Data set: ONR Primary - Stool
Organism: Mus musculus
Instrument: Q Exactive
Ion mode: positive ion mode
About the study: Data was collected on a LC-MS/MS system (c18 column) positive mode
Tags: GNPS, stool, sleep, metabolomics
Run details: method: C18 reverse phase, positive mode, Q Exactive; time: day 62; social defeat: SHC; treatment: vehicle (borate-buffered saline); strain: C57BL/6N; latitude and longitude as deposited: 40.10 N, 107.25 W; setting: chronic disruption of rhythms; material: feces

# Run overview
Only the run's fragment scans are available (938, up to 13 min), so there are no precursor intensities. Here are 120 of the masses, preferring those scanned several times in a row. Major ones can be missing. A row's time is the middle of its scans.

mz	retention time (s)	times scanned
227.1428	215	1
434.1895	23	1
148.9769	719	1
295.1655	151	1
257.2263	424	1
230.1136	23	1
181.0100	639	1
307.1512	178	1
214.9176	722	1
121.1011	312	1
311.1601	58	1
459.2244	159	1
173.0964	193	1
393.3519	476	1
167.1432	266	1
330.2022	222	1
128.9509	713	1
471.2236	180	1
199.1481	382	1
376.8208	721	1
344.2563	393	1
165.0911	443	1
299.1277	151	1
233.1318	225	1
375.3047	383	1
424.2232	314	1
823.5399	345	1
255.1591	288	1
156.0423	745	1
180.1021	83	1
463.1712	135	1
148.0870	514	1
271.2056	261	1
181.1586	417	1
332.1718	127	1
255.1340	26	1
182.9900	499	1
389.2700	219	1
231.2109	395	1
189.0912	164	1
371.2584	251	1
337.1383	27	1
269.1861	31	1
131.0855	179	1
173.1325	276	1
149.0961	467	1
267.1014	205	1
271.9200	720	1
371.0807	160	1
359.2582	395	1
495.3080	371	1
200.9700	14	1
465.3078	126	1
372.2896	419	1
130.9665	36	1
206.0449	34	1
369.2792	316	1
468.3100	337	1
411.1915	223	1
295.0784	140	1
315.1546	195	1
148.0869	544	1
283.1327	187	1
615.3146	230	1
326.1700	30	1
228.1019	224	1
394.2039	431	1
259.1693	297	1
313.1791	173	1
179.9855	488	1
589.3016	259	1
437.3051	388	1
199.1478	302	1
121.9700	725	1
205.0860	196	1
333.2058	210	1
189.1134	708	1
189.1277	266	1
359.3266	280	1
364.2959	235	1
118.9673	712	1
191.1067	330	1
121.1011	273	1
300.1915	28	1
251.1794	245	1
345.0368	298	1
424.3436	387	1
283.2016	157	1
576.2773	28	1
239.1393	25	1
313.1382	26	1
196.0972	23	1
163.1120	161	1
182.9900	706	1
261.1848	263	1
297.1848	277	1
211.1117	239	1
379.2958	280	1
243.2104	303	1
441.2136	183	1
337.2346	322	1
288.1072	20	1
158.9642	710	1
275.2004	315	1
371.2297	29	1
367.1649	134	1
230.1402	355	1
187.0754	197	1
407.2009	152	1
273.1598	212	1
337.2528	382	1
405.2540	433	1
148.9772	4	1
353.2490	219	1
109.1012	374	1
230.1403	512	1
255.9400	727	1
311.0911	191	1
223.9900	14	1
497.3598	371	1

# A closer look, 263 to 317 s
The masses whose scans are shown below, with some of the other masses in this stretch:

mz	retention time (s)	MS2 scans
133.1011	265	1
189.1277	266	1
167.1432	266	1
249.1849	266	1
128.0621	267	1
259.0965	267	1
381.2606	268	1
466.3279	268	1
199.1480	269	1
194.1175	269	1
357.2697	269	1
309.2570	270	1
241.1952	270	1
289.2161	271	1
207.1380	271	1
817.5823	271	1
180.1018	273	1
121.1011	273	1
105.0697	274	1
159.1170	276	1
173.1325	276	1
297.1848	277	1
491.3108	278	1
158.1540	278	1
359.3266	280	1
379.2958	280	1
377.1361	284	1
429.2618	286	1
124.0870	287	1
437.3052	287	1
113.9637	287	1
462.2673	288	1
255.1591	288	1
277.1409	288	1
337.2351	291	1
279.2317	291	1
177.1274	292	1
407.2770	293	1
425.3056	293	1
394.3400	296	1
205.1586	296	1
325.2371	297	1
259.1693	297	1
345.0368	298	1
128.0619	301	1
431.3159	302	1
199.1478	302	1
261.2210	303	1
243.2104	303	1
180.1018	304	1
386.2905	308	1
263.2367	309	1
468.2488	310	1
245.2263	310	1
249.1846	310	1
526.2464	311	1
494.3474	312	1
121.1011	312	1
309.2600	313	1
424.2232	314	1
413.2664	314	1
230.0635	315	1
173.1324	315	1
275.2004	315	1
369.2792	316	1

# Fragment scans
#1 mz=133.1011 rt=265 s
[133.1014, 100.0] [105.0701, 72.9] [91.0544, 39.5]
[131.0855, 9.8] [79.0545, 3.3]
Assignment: The ion is C10H13+. Confidence 1.00.
Peak assignments: 133.1014 precursor; 105.0701 C8H9+ (C2H4 lost); 91.0544 C7H7+ (C3H6 lost); 79.0545 C6H7+ (C4H6 lost)

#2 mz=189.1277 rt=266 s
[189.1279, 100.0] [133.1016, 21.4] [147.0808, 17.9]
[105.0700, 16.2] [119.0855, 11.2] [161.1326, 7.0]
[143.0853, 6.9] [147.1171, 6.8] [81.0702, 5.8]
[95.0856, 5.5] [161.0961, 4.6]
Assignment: The ion is C13H17O+. Confidence 1.00.
Peak assignments: 189.1279 precursor; 161.1326 C12H17+ (CO lost); 161.0961 C11H13O+ (C2H4 lost); 147.1171 C11H15+ (C2H2O lost); 147.0808 C10H11O+ (C3H6 lost); 143.0853 C11H11+ (C2H6O lost); 133.1016 C10H13+ (C3H4O lost); 119.0855 C9H11+ (C4H6O lost); 105.0700 C8H9+ (C5H8O lost); 95.0856 C7H11+ (C6H6O lost); 81.0702 C6H9+

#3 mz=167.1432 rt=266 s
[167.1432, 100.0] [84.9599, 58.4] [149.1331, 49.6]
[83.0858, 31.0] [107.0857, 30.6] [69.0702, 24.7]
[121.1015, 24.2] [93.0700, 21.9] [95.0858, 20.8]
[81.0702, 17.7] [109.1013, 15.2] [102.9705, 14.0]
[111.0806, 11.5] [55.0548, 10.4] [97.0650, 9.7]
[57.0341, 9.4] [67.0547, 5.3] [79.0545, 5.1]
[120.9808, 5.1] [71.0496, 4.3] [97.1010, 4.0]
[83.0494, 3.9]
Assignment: The ion is C11H19O+. Confidence 1.00.
Peak assignments: 167.1432 precursor; 149.1331 C11H17+ (H2O lost); 121.1015 C9H13+ (C2H6O lost); 111.0806 C7H11O+ (C4H8 lost); 109.1013 C8H13+ (C3H6O lost); 107.0857 C8H11+ (C3H8O lost); 97.1010 C7H13+ (C4H6O lost); 97.0650 C6H9O+ (C5H10 lost); 95.0858 C7H11+ (C4H8O lost); 93.0700 C7H9+ (C4H10O lost); 83.0858 C6H11+ (C5H8O lost); 83.0494 C5H7O+ (C6H12 lost); 81.0702 C6H9+ (C5H10O lost); 79.0545 C6H7+ (C5H12O lost); 71.0496 C4H7O+ (C7H12 lost); 69.0702 C5H9+ (C6H10O lost); 67.0547 C5H7+; 57.0341 C3H5O+; 55.0548 C4H7+

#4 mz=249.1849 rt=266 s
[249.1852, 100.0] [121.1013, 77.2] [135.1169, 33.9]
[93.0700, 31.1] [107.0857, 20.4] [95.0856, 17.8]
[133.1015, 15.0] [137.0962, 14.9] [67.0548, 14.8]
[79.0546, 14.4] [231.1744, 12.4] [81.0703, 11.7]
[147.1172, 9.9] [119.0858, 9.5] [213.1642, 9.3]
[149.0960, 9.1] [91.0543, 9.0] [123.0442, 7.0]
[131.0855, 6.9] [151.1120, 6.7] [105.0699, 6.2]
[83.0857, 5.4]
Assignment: The ion is C16H25O2+. Confidence 1.00.
Peak assignments: 249.1852 precursor; 231.1744 C16H23O+ (H2O lost); 213.1642 C16H21+ (2 H2O lost); 151.1120 C10H15O+ (C6H10O lost); 149.0960 C10H13O+; 147.1172 C11H15+; 137.0962 C9H13O+; 135.1169 C10H15+; 133.1015 C10H13+; 131.0855 C10H11+; 123.0442 C7H7O2+; 121.1013 C9H13+; 119.0858 C9H11+; 107.0857 C8H11+; 105.0699 C8H9+; 95.0856 C7H11+; 93.0700 C7H9+; 91.0543 C7H7+; 83.0857 C6H11+; 81.0703 C6H9+; 79.0546 C6H7+; 67.0548 C5H7+

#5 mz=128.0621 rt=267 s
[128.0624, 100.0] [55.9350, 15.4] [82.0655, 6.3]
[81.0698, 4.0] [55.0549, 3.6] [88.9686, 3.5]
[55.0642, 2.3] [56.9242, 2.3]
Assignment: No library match. No formula scored well.

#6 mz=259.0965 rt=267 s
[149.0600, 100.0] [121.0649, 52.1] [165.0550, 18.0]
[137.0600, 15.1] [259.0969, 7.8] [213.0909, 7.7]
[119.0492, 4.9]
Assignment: [M+H]+ of C15H14O4: O-Desmethylangolensin, CC(C(=O)c1ccc(O)cc1O)c1ccc(O)cc1. Confidence 0.97. Likely class: Stilbenes.
Peak assignments: 259.0969 precursor; 213.0909 C14H13O2+ (CH2O2 lost); 165.0550 C9H9O3+ (C6H6O lost); 149.0600 C9H9O2+; 137.0600 C8H9O2+; 121.0649 C8H9O+; 119.0492 C8H7O+
Candidates for C15H14O4 [M+H]+, with the chance of each: 97% O-Desmethylangolensin, CC(C(=O)c1ccc(O)cc1O)c1ccc(O)cc1; 3% not listed

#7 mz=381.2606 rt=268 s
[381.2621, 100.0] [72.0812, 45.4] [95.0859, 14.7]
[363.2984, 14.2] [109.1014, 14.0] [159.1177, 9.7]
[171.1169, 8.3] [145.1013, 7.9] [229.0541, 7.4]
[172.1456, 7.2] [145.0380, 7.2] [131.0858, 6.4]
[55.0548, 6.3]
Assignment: Ion formula probably C20H38NaO5+. This scan alone may not settle the call. Confidence 0.72.
Peak assignments: 381.2621 precursor; 171.1169 C13H15+; 159.1177 C12H15+; 145.1013 C11H13+; 131.0858 C10H11+; 109.1014 C8H13+; 95.0859 C7H11+; 55.0548 C4H7+

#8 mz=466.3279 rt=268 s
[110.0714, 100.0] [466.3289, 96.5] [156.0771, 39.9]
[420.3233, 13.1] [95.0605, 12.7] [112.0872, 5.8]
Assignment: The ion is C25H44N3O5+. Confidence 0.99.
Peak assignments: 466.3289 precursor; 420.3233 C24H42N3O3+ (CH2O2 lost); 156.0771 C6H10N3O2+; 112.0872 C5H10N3+; 110.0714 C5H8N3+; 95.0605 C5H7N2+

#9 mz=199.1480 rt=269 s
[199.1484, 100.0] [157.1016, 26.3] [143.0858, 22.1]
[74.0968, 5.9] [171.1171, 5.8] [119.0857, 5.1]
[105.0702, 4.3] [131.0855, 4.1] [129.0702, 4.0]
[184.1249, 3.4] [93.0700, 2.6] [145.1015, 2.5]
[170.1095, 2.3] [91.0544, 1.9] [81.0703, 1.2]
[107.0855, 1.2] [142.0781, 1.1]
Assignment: The ion is C15H19+. Confidence 1.00.
Peak assignments: 199.1484 precursor; 184.1249 C14H16+•; 171.1171 C13H15+ (C2H4 lost); 157.1016 C12H13+ (C3H6 lost); 145.1015 C11H13+ (C4H6 lost); 143.0858 C11H11+ (C4H8 lost); 131.0855 C10H11+ (C5H8 lost); 129.0702 C10H9+ (C5H10 lost); 119.0857 C9H11+ (C6H8 lost); 107.0855 C8H11+ (C7H8 lost); 105.0702 C8H9+ (C7H10 lost); 93.0700 C7H9+; 91.0544 C7H7+; 81.0703 C6H9+

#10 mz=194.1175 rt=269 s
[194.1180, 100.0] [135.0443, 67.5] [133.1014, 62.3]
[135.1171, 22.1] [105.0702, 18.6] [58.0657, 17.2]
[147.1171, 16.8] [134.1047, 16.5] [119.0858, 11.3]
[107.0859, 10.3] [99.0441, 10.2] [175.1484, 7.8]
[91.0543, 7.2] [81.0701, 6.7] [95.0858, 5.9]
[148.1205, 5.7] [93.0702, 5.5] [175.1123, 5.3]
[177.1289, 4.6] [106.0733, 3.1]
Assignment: The ion is C11H16NO2+. Confidence 0.99.
Peak assignments: 194.1180 precursor; 135.1171 C10H15+ (CHNO2 lost); 135.0443 C8H7O2+ (C3H9N lost); 133.1014 C10H13+ (CH3NO2 lost); 119.0858 C9H11+ (C2H5NO2 lost); 107.0859 C8H11+ (C3H5NO2 lost); 105.0702 C8H9+ (C3H7NO2 lost); 99.0441 C5H7O2+ (C6H9N lost); 95.0858 C7H11+ (C4H5NO2 lost); 93.0702 C7H9+; 91.0543 C7H7+; 81.0701 C6H9+; 58.0657 C3H8N+
Candidates for C11H16NO2 [M]+, with the chance of each: 10% (4-carboxyphenyl)methyl-trimethylazanium, C[N+](C)(C)Cc1ccc(C(=O)O)cc1; 90% not listed

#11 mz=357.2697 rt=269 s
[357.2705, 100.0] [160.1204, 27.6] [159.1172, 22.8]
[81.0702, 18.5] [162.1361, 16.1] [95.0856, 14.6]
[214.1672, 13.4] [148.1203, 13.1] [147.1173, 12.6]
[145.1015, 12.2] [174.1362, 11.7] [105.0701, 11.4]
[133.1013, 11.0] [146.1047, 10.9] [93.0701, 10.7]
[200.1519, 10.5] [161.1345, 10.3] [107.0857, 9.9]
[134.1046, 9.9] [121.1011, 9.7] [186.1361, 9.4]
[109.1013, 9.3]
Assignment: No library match. No formula scored well. By mass alone: 147.1173 C11H15+, 145.1015 C11H13+, 133.1013 C10H13+, 121.1011 C9H13+, 109.1013 C8H13+, 107.0857 C8H11+, 105.0701 C8H9+, 95.0856 C7H11+, 93.0701 C7H9+, 81.0702 C6H9+.

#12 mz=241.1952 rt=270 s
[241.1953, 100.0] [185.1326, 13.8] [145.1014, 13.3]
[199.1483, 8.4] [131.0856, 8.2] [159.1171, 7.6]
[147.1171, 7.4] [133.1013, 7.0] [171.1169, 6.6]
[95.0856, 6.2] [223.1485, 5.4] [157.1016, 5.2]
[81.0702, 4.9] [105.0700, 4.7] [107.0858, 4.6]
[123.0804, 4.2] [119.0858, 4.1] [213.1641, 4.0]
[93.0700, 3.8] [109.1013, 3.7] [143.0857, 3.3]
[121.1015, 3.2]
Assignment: C18H25+; most likely C18H28O2 as [M+H-2H2O]+. No structure assigned. Confidence 0.81.
Peak assignments: 241.1953 precursor; 213.1641 C16H21+ (C2H4 lost); 199.1483 C15H19+ (C3H6 lost); 185.1326 C14H17+ (C4H8 lost); 171.1169 C13H15+ (C5H10 lost); 159.1171 C12H15+ (C6H10 lost); 157.1016 C12H13+ (C6H12 lost); 147.1171 C11H15+ (C7H10 lost); 145.1014 C11H13+ (C7H12 lost); 143.0857 C11H11+ (C7H14 lost); 133.1013 C10H13+; 131.0856 C10H11+; 121.1015 C9H13+; 119.0858 C9H11+; 109.1013 C8H13+; 107.0858 C8H11+; 105.0700 C8H9+; 95.0856 C7H11+; 93.0700 C7H9+; 81.0702 C6H9+
Candidates, with the chance of each: 13% 19 norandrosterone, CC12CCC3C4CCC(O)CC4CCC3C1CCC2=O as [M+H-2H2O]+; 8% CC1=C2CCC3C4=C(CCC3C2CC1)CC(O)CC4 as [M+H-H2O]+; 3% CC12CCC3C4=C(CCCC4)CCC3C1CCC2=O as [M+H-H2O]+; 76% not listed

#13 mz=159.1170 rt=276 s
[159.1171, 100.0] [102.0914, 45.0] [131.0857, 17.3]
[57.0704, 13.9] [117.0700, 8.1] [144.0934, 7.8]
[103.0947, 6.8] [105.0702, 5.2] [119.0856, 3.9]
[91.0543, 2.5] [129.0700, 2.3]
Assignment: The ion is C12H15+. Confidence 1.00.
Peak assignments: 159.1171 precursor; 144.0934 C11H12+•; 131.0857 C10H11+ (C2H4 lost); 129.0700 C10H9+ (C2H6 lost); 119.0856 C9H11+ (C3H4 lost); 117.0700 C9H9+ (C3H6 lost); 105.0702 C8H9+ (C4H6 lost); 91.0543 C7H7+ (C5H8 lost); 57.0704 C4H9+

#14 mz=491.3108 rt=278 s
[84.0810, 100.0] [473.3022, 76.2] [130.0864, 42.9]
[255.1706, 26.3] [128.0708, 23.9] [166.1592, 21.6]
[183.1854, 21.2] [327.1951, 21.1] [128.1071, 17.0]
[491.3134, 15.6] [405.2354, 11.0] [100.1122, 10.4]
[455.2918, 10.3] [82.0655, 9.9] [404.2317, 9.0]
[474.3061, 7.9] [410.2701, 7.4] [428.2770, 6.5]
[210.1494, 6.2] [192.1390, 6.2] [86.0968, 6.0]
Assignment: Ion formula probably C27H43N2O6+. Confidence 0.77.
Peak assignments: 491.3134 precursor; 473.3022 C27H41N2O5+ (H2O lost); 455.2918 C27H39N2O4+ (2 H2O lost); 410.2701 C26H36NO3+; 327.1951 C21H27O3+; 255.1706 C13H23N2O3+; 210.1494 C12H20NO2+; 192.1390 C12H18NO+; 183.1854 C11H23N2+; 166.1592 C11H20N+; 130.0864 C6H12NO2+; 128.1071 C7H14NO+; 128.0708 C6H10NO2+; 100.1122 C6H14N+; 86.0968 C5H12N+; 84.0810 C5H10N+; 82.0655 C5H8N+

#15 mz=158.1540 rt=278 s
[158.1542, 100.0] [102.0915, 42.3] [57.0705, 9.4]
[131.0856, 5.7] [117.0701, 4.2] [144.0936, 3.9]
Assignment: C9H20NO+; most likely C9H19NO as [M+H]+. No structure assigned. This scan alone may not settle the call. Confidence 0.92.
Peak assignments: 158.1542 precursor; 102.0915 C5H12NO+ (C4H8 lost); 57.0705 C4H9+

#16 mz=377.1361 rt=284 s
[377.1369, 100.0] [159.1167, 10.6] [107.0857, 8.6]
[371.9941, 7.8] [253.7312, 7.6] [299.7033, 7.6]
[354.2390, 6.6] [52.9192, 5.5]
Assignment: Ion formula probably C21H22NaO5+. This scan alone may not settle the call.

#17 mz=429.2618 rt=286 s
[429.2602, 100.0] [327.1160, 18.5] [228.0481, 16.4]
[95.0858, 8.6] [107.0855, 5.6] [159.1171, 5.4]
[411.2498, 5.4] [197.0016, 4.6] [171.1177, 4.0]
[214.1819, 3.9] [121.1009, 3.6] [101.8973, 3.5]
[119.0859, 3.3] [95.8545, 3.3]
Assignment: The ion is C24H38NaO5+. This scan alone may not settle the call.

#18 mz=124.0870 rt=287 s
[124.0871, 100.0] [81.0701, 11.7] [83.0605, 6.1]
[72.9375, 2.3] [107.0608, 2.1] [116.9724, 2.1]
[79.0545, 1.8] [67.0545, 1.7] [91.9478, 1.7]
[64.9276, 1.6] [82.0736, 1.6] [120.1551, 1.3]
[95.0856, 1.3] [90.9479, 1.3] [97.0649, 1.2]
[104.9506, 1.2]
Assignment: The ion is C6H10N3+.

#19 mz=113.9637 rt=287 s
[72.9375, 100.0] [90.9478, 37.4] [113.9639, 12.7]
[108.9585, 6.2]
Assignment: Probably not a sample metabolite as such: iron adduct ion, FeC2H4NO+. Confidence 0.97.

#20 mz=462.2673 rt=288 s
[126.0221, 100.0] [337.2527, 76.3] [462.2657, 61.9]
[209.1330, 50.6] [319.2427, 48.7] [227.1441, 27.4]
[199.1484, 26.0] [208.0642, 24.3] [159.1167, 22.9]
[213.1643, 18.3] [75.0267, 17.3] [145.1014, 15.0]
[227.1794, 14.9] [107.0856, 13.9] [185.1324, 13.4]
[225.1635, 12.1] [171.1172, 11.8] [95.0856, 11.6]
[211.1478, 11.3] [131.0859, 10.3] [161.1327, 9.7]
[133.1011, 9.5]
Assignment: Ion formula probably C26H40NO4S+. Confidence 0.64.
Peak assignments: 462.2657 precursor; 337.2527 C24H33O+; 319.2427 C24H31+; 227.1794 C17H23+; 227.1441 C16H19O+; 225.1635 C17H21+; 213.1643 C16H21+; 211.1478 C16H19+; 209.1330 C16H17+; 208.0642 C7H14NO4S+; 199.1484 C15H19+; 185.1324 C14H17+; 171.1172 C13H15+; 161.1327 C12H17+; 159.1167 C12H15+; 145.1014 C11H13+; 133.1011 C10H13+; 131.0859 C10H11+; 126.0221 C2H8NO3S+; 107.0856 C8H11+; 95.0856 C7H11+; 75.0267 C3H7S+

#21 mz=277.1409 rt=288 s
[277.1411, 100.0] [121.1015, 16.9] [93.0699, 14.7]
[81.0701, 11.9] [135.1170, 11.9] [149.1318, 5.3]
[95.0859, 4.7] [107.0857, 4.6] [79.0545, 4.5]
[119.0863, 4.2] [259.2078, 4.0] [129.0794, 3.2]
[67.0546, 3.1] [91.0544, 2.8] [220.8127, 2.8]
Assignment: C14H22NaO4+; most likely C14H22O4 as [M+Na]+. No structure assigned. Confidence 0.86.
Peak assignments: 277.1411 precursor; 149.1318 C11H17+; 135.1170 C10H15+; 121.1015 C9H13+; 119.0863 C9H11+; 107.0857 C8H11+; 95.0859 C7H11+; 93.0699 C7H9+; 91.0544 C7H7+; 81.0701 C6H9+; 79.0545 C6H7+; 67.0546 C5H7+

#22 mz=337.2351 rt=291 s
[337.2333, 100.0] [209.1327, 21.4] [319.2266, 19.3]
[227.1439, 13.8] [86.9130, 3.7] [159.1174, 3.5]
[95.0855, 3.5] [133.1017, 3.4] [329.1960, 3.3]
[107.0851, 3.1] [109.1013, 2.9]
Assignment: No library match. No formula scored well. By mass alone: 133.1017 C10H13+, 109.1013 C8H13+, 107.0851 C8H11+, 95.0855 C7H11+.

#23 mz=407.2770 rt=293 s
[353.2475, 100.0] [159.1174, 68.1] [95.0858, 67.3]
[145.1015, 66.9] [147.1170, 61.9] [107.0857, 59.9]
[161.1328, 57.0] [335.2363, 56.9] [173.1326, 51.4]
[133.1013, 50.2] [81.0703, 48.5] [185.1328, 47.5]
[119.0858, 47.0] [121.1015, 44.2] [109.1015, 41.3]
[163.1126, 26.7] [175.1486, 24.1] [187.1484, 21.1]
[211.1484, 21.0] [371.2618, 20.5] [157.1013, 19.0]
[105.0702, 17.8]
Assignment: The ion is best explained as C24H39O5+.
Peak assignments: 353.2475 C24H33O2+ (3 H2O lost); 335.2363 C24H31O+; 211.1484 C16H19+; 187.1484 C14H19+; 185.1328 C14H17+; 175.1486 C13H19+; 173.1326 C13H17+; 163.1126 C11H15O+; 161.1328 C12H17+; 159.1174 C12H15+; 157.1013 C12H13+; 147.1170 C11H15+; 145.1015 C11H13+; 133.1013 C10H13+; 121.1015 C9H13+; 119.0858 C9H11+; 109.1015 C8H13+; 107.0857 C8H11+; 105.0702 C8H9+; 95.0858 C7H11+; 81.0703 C6H9+

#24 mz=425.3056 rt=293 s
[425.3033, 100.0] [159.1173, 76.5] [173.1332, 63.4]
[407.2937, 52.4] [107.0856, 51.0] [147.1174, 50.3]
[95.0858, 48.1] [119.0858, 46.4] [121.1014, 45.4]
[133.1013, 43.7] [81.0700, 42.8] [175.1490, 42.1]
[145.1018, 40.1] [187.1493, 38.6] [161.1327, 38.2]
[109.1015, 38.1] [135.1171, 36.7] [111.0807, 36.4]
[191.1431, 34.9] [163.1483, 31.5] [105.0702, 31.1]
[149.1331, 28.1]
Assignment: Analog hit: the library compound | COC(=O)C1(C)CCC2(C)CCC3(C)C(=C2C1)CC(=O)C1C2(C)CCC(=O)C(C)(C)C2CCC13C | [M+H]+ | delta -58.0419 | -C3H6O. (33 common, 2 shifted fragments) That gives C28H40O3 ([M+H]+). The scaffold is a hypothesis.
Peak assignments: 425.3033 precursor; 407.2937 C28H39O2+ (H2O lost); 187.1493 C14H19+; 175.1490 C13H19+; 173.1332 C13H17+; 163.1483 C12H19+; 161.1327 C12H17+; 159.1173 C12H15+; 149.1331 C11H17+; 147.1174 C11H15+; 145.1018 C11H13+; 135.1171 C10H15+; 133.1013 C10H13+; 121.1014 C9H13+; 119.0858 C9H11+; 109.1015 C8H13+; 107.0856 C8H11+; 105.0702 C8H9+; 95.0858 C7H11+; 81.0700 C6H9+

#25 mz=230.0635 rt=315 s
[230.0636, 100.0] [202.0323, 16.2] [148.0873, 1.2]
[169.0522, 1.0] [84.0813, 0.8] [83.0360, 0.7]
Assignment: Ion formula probably C13H12NOS+. Confidence 0.66.
Peak assignments: 230.0636 precursor; 202.0323 C11H8NOS+ (C2H4 lost)
Candidates for C13H11NOS [M+H]+, with the chance of each: 19% 5-(4-ethoxyphenyl)thiophene-2-carbonitrile, CCOc1ccc(-c2ccc(C#N)s2)cc1; 5% CCN1C(=O)c2cccc3c(S)ccc1c23 (in silico); 76% not listed

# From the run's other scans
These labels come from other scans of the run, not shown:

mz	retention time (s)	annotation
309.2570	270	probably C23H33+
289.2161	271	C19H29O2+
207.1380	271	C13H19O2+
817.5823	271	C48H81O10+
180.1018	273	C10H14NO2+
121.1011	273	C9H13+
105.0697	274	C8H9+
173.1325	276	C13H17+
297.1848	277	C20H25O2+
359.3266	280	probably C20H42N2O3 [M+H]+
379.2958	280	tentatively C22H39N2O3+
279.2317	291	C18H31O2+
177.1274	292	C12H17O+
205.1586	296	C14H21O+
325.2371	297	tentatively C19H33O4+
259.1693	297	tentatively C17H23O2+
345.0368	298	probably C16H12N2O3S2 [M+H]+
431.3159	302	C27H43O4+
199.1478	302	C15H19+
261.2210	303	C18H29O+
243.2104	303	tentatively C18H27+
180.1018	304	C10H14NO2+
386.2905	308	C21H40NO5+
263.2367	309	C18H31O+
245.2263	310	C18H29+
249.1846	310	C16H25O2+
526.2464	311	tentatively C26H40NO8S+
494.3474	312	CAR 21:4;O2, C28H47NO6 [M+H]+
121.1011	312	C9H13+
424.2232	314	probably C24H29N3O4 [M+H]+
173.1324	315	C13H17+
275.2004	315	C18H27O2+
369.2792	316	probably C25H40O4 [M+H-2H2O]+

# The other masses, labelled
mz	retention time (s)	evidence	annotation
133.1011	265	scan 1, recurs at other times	C10H13+ (perhaps background, or a peak's tail)
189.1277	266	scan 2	C13H17O+
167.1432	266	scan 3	C11H19O+
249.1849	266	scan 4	C16H25O2+
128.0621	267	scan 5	unlabelled
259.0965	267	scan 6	O-Desmethylangolensin, C15H14O4 [M+H]+
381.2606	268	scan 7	tentatively C20H38NaO5+
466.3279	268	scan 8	C25H44N3O5+
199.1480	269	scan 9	C15H19+
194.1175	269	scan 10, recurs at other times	C11H16NO2+ (perhaps background, or a peak's tail)
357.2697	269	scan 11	unlabelled
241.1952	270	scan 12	probably C18H28O2 [M+H-2H2O]+
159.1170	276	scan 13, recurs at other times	C12H15+ (perhaps background, or a peak's tail)
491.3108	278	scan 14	tentatively C27H43N2O6+
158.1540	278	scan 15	probably C9H19NO [M+H]+
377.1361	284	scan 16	tentatively C21H22NaO5+
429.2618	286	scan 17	probably C24H38NaO5+
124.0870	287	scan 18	probably C6H10N3+
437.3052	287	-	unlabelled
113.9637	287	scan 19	probably an iron adduct ion
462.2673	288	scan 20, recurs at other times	tentatively C26H40NO4S+ (perhaps background, or a peak's tail)
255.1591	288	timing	probably [M+H]+ of the molecule that gives 277.1409 (C14H22O4)
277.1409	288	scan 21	probably C14H22O4 [M+Na]+
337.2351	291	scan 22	unlabelled
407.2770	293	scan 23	C24H39O5+
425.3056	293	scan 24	probably C28H40O3 [M+H]+
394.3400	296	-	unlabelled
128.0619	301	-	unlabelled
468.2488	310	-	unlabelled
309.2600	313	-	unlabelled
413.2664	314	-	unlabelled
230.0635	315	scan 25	tentatively C13H12NOS+

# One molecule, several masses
- At 288 s, 2 masses probably come from one molecule, C14H22O4: 277.1409 [M+Na]+ and 255.1591 [M+H]+.